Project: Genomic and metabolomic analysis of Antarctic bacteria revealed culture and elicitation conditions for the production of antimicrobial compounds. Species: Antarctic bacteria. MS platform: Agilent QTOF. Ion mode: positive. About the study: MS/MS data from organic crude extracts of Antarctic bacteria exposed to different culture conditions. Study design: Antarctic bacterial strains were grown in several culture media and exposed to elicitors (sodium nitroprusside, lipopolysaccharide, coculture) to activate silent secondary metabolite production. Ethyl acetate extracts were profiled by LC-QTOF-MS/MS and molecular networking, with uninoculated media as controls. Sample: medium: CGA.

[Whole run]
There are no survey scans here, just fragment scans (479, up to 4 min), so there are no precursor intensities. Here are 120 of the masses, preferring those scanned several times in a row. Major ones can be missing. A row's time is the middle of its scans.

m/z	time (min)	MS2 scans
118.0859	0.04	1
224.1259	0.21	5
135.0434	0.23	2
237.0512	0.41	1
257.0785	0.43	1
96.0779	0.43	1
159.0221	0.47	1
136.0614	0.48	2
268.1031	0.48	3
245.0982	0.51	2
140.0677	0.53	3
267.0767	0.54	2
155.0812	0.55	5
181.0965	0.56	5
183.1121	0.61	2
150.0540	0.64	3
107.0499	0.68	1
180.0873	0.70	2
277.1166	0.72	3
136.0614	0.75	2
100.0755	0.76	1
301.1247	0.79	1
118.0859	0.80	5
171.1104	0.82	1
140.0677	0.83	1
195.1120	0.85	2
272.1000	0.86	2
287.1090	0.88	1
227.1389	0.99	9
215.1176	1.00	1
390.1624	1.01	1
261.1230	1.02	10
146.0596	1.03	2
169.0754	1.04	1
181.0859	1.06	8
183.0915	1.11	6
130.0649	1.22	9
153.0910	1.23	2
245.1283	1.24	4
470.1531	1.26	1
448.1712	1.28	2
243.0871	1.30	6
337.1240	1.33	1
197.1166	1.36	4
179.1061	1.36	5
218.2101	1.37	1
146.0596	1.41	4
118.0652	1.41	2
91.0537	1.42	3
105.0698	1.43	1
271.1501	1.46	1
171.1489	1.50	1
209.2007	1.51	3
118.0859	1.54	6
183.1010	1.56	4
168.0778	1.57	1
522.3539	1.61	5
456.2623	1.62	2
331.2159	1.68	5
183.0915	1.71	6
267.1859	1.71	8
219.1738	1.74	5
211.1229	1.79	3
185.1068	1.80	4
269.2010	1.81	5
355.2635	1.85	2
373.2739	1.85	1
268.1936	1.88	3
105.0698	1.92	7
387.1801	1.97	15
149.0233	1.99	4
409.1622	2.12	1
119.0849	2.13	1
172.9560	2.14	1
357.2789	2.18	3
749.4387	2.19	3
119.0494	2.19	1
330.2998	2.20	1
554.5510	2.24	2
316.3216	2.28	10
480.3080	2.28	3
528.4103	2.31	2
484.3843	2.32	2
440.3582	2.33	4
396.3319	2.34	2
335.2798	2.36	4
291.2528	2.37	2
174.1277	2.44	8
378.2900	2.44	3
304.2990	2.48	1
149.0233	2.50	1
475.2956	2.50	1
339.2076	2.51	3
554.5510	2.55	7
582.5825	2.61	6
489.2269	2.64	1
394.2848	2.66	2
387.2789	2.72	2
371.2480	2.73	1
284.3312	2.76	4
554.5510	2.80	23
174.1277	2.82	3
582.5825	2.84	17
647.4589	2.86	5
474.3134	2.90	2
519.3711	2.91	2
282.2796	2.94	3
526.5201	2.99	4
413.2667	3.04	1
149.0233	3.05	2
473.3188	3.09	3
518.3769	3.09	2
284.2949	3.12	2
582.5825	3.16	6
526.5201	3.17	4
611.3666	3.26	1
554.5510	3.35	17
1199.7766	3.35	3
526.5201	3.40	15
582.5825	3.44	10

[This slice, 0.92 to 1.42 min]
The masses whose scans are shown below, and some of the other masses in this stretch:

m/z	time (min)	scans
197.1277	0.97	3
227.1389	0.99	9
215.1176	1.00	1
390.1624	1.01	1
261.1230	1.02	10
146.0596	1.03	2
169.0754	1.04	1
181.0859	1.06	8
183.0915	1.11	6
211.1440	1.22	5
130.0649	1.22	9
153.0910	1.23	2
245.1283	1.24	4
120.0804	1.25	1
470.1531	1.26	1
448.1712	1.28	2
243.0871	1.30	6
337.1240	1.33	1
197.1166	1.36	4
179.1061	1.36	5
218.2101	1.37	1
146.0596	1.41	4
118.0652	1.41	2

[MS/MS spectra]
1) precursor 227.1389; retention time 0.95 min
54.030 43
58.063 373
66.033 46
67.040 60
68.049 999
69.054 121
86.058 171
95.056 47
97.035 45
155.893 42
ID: Likely formula C11H18N2O3 ([M+H]+, ion C11H19N2O3+). This scan alone may not settle the call.
Candidates for C11H18N2O3 [M+H]+, with the chance of each: CC(C)CC1NC(=O)C2C(O)CCN2C1=O 9%; cyclo(L-Leu-L-4-Hyp), CC(C)CC1NC(=O)C2CC(O)CN2C1=O 8%; CCC(C)C1NC(=O)C2C(O)CCN2C1=O 6%; CCC(C)C1NC(=O)C2CC(O)CN2C1=O 3%; none of these 74%
Annotated peaks: 68.049 C4H6N+; 66.033 C4H4N+

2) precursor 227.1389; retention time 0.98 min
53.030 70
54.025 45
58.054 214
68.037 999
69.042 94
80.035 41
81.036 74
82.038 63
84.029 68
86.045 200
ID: Tentative composition C11H19N2O3+.
Candidates for C11H18N2O3 [M+H]+, with the chance of each: Amobarbital, CCC1(CCC(C)C)C(=O)N=C(O)NC1=O 15%; none of these 85%
Annotated peaks: 80.035 CH6NO3+

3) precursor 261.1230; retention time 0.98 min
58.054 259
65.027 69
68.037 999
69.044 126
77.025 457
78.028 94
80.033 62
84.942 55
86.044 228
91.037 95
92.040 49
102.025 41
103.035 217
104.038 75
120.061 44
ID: [M+H]+ of C14H16N2O3; probably cyclo(tyrosyl-prolyl), O=C1NC(Cc2ccc(O)cc2)C(=O)N2CCCC12 or a near isomer. This scan alone may not settle the call.
Annotated peaks: 80.033 CH6NO3+; 77.025 C2H5O3+; 69.044 C3H5N2+

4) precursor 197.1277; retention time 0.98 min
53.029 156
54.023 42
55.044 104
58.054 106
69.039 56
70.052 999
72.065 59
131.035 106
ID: Tentative composition C10H17N2O2+. Class: Carboxylic acids and derivatives. This scan alone may not settle the call.
Candidates for C10H16N2O2 [M+H]+, with the chance of each: 2-(pyrrolidine-1-carbonyl)pyrrolidine-1-carbaldehyde, O=CN1CCCC1C(=O)N1CCCC1 13%; none of these 87%

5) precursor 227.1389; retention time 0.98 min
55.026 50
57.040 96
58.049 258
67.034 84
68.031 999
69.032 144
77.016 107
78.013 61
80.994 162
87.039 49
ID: Tentative composition C11H19N2O3+. This scan alone may not settle the call. Some main peaks are unassigned, so the spectrum may be mixed.

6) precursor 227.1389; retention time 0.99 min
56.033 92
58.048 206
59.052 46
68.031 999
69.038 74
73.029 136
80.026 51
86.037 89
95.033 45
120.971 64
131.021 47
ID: Tentative composition C11H19N2O3+. This scan alone may not settle the call. Some main peaks are unassigned, so the spectrum may be mixed.

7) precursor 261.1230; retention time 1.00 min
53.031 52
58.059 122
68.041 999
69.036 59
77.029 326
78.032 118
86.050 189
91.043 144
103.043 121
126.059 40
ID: Tentative composition C14H17N2O3+. This scan alone may not settle the call. Some main peaks are unassigned, so the spectrum may be mixed.

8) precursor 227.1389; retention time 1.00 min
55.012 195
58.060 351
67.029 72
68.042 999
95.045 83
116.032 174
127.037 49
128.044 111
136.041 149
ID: Tentative composition C11H19N2O3+. Some main peaks are unassigned, so the spectrum may be mixed.

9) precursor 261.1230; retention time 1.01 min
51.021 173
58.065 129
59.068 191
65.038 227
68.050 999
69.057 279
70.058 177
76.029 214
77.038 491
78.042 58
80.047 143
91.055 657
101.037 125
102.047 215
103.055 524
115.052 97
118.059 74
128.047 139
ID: Likely formula C14H16N2O3 ([M+H]+, ion C14H17N2O3+). Class: Carboxylic acids and derivatives.
Candidates for C14H16N2O3 [M+H]+, with the chance of each: cyclo(Phe-4-Hyp), O=C1C(Cc2ccccc2)N=C(O)C2CC(O)CN12 33%; cyclo(-L-Phe-D-6-Hyp), O=C1C(Cc2ccccc2)N=C(O)C2(O)CCCN12 7%; CC12CCC(=O)N1C(Cc1ccccc1)C(=O)N2O 6%; O=C1NC(Cc2ccccc2)C(=O)N2CCC(O)C12 5%; none of these 49%
Annotated peaks: 103.055 C8H7+; 101.037 C8H5+; 91.055 C7H7+; 77.038 C6H5+; 68.050 C4H6N+; 65.038 C5H5+; 58.065 C3H8N+; 51.021 C4H3+

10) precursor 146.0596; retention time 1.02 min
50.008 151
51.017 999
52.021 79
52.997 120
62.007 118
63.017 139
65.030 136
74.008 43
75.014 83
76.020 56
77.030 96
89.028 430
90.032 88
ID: Ion formula C9H8NO+; adduct and structure open. Some main peaks are unassigned, so the spectrum may be mixed.

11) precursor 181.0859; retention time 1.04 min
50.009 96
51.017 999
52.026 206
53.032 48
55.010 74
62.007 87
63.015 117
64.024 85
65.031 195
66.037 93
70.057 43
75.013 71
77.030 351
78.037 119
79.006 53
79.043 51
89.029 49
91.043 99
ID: Tentative composition C10H13O3+. Some main peaks are unassigned, so the spectrum may be mixed.

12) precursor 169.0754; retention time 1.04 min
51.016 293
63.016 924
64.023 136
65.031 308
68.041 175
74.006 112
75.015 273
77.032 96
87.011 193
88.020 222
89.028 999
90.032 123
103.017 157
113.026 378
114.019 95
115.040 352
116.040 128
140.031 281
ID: Ion formula C11H9N2+; adduct and structure open. This scan alone may not settle the call. Some main peaks are unassigned, so the spectrum may be mixed.

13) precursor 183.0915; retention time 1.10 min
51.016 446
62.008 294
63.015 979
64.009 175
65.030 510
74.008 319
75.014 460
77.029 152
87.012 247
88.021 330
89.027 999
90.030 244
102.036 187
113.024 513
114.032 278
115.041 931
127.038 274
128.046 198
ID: Tentative composition C12H11N2+. This scan alone may not settle the call. Some main peaks are unassigned, so the spectrum may be mixed.

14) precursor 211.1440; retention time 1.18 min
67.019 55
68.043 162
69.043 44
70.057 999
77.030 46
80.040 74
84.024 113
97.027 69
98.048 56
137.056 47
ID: Tentative composition C11H19N2O2+. This scan alone may not settle the call. Some main peaks are unassigned, so the spectrum may be mixed.

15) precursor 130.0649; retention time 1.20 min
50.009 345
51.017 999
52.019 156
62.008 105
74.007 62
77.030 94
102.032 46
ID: Tentative composition C9H8N+. Some main peaks are unassigned, so the spectrum may be mixed.

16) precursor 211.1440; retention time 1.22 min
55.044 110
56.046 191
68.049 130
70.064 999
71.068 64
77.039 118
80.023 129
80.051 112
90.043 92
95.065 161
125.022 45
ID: Likely formula C11H18N2O2 ([M+H]+, ion C11H19N2O2+). Class: Carboxylic acids and derivatives.
Candidates for C11H18N2O2 [M+H]+, with the chance of each: Cyclo(proline-leucine), CC(C)CC1NC(=O)C2CCCN2C1=O 33%; none of these 67%
Annotated peaks: 80.051 C5H6N+; 77.039 C6H5+; 70.064 C4H8N+; 68.049 C4H6N+

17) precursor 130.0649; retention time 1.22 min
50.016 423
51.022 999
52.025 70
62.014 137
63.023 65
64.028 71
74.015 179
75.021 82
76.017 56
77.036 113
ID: C9H7N, seen as [M+H]+. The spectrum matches Quinoline, c1ccc2ncccc2c1 (MSI level 2).
Annotated peaks: 63.023 C5H3+; 51.022 C4H3+

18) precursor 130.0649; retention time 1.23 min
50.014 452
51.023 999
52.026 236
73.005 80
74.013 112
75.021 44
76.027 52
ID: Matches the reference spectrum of Quinoline. Formula C9H7N, ion [M+H]+, structure c1ccc2ncccc2c1. Compound class: Organoheterocyclic compounds / Quinolines and derivatives.
Annotated peaks: 51.023 C4H3+

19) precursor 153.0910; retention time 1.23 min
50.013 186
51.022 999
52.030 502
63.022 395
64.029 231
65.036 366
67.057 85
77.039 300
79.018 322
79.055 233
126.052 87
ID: Likely formula C9H12O2 ([M+H]+, ion C9H13O2+).
Candidates for C9H12O2 [M+H]+, with the chance of each: Cumene hydroperoxide, CC(C)(OO)c1ccccc1 29%; ethylperoxymethylbenzene, CCOOCc1ccccc1 4%; none of these 67%
Annotated peaks: 79.055 C6H7+; 79.018 C5H3O+; 77.039 C6H5+; 63.022 C5H3+; 51.022 C4H3+

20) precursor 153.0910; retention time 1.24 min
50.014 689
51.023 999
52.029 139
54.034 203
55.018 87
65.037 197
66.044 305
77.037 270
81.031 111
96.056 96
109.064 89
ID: Likely formula C9H12O2 ([M+H]+, ion C9H13O2+).
Annotated peaks: 109.064 C7H9O+; 77.037 C6H5+; 65.037 C5H5+; 55.018 C3H3O+; 51.023 C4H3+

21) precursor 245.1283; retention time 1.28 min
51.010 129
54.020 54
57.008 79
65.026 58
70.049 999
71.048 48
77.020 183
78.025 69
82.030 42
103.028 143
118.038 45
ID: Tentative composition C14H17N2O2+. This scan alone may not settle the call. Some main peaks are unassigned, so the spectrum may be mixed.

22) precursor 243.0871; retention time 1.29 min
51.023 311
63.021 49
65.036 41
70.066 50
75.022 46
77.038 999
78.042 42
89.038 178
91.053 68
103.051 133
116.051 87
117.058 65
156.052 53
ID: lumichrome, C12H10N4O2, [M+H]+, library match (level 2). SMILES Cc1cc2nc3[nH]c(=O)[nH]c(=O)c3nc2cc1C.
Annotated peaks: 116.051 C8H6N+; 91.053 C7H7+; 89.038 C7H5+; 77.038 C6H5+ phenyl; 63.021 C5H3+; 51.023 C4H3+

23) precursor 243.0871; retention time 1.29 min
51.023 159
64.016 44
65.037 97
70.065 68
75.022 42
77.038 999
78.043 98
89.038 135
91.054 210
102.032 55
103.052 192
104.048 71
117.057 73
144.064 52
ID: C12H10N4O2, [M+H]+: lumichrome or an isomer (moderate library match). Cc1cc2nc3[nH]c(=O)[nH]c(=O)c3nc2cc1C.
Annotated peaks: 104.048 C7H6N+; 102.032 C7H4N+; 91.054 C7H7+; 89.038 C7H5+; 77.038 C6H5+; 65.037 C5H5+; 51.023 C4H3+

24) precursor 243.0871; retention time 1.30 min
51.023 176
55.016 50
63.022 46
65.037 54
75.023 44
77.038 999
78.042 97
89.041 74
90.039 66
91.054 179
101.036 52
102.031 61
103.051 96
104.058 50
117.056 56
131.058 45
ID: Level 3: C12H10N4O2 | [M+H]+ | lumichrome or isomer | Cc1cc2nc3[nH]c(=O)[nH]c(=O)c3nc2cc1C.
Annotated peaks: 91.054 C7H7+; 77.038 C6H5+; 65.037 C5H5+; 63.022 C5H3+; 51.023 C4H3+

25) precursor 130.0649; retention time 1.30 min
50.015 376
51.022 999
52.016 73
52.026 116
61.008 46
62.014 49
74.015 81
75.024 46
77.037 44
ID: Quinoline, C9H7N, [M+H]+, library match (level 2). SMILES c1ccc2cccnc2c1. Belongs to Organoheterocyclic compounds > Quinolines and derivatives.
Annotated peaks: 77.037 C6H5+ phenyl; 51.022 C4H3+

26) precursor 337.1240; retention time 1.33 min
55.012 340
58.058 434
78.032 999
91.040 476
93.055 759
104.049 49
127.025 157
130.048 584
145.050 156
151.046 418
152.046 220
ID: Formula: undetermined. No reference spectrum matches.

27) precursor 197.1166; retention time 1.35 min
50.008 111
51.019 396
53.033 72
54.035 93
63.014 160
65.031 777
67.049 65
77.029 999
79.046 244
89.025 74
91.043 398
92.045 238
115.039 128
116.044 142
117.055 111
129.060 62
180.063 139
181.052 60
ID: Tentative composition C11H17O3+. This scan alone may not settle the call. Some main peaks are unassigned, so the spectrum may be mixed.

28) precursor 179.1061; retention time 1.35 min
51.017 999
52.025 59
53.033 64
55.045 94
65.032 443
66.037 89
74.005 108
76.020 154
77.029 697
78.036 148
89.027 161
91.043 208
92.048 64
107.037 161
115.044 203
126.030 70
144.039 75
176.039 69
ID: Ion formula C11H15O2+; adduct and structure open. This scan alone may not settle the call. Some main peaks are unassigned, so the spectrum may be mixed.

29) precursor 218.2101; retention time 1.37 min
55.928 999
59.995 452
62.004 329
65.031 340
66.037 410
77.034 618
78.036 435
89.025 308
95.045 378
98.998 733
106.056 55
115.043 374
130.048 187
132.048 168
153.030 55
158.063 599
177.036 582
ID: Tentative composition C12H28NO2+. This scan alone may not settle the call. Some main peaks are unassigned, so the spectrum may be mixed.

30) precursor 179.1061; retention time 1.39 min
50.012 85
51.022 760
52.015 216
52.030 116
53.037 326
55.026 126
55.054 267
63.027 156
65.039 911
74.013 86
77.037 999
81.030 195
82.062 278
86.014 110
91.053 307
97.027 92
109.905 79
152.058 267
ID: Ion formula C11H15O2+; adduct and structure open.
Annotated peaks: 97.027 C5H5O2+; 91.053 C7H7+; 77.037 C6H5+; 65.039 C5H5+; 55.054 C4H7+; 53.037 C4H5+; 51.022 C4H3+

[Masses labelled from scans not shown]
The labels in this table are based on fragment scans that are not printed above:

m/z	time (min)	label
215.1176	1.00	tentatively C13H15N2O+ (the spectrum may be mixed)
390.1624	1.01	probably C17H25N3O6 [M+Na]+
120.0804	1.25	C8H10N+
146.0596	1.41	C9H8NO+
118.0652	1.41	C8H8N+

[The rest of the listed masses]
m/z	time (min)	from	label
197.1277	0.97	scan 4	tentatively C10H17N2O2+
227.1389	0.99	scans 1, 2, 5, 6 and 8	probably C11H18N2O3 [M+H]+
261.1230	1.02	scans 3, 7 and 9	likely cyclo(tyrosyl-prolyl) or an isomer, C14H16N2O3 [M+H]+
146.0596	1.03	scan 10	probably C9H8NO+ (the spectrum may be mixed)
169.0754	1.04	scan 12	probably C11H9N2+ (the spectrum may be mixed)
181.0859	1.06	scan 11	tentatively C10H13O3+ (the spectrum may be mixed)
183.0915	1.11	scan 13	tentatively C12H11N2+ (the spectrum may be mixed)
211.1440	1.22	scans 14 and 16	probably C11H18N2O2 [M+H]+
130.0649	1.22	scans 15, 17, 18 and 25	putatively Quinoline, C9H7N [M+H]+
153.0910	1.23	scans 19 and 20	probably C9H12O2 [M+H]+
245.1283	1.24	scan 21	tentatively C14H17N2O2+ (the spectrum may be mixed)
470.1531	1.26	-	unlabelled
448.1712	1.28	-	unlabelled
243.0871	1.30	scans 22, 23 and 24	putatively lumichrome, C12H10N4O2 [M+H]+
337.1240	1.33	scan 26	unlabelled
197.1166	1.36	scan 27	tentatively C11H17O3+ (the spectrum may be mixed)
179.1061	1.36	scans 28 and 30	probably C11H15O2+ (the spectrum may be mixed)
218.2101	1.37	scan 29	tentatively C12H28NO2+ (the spectrum may be mixed)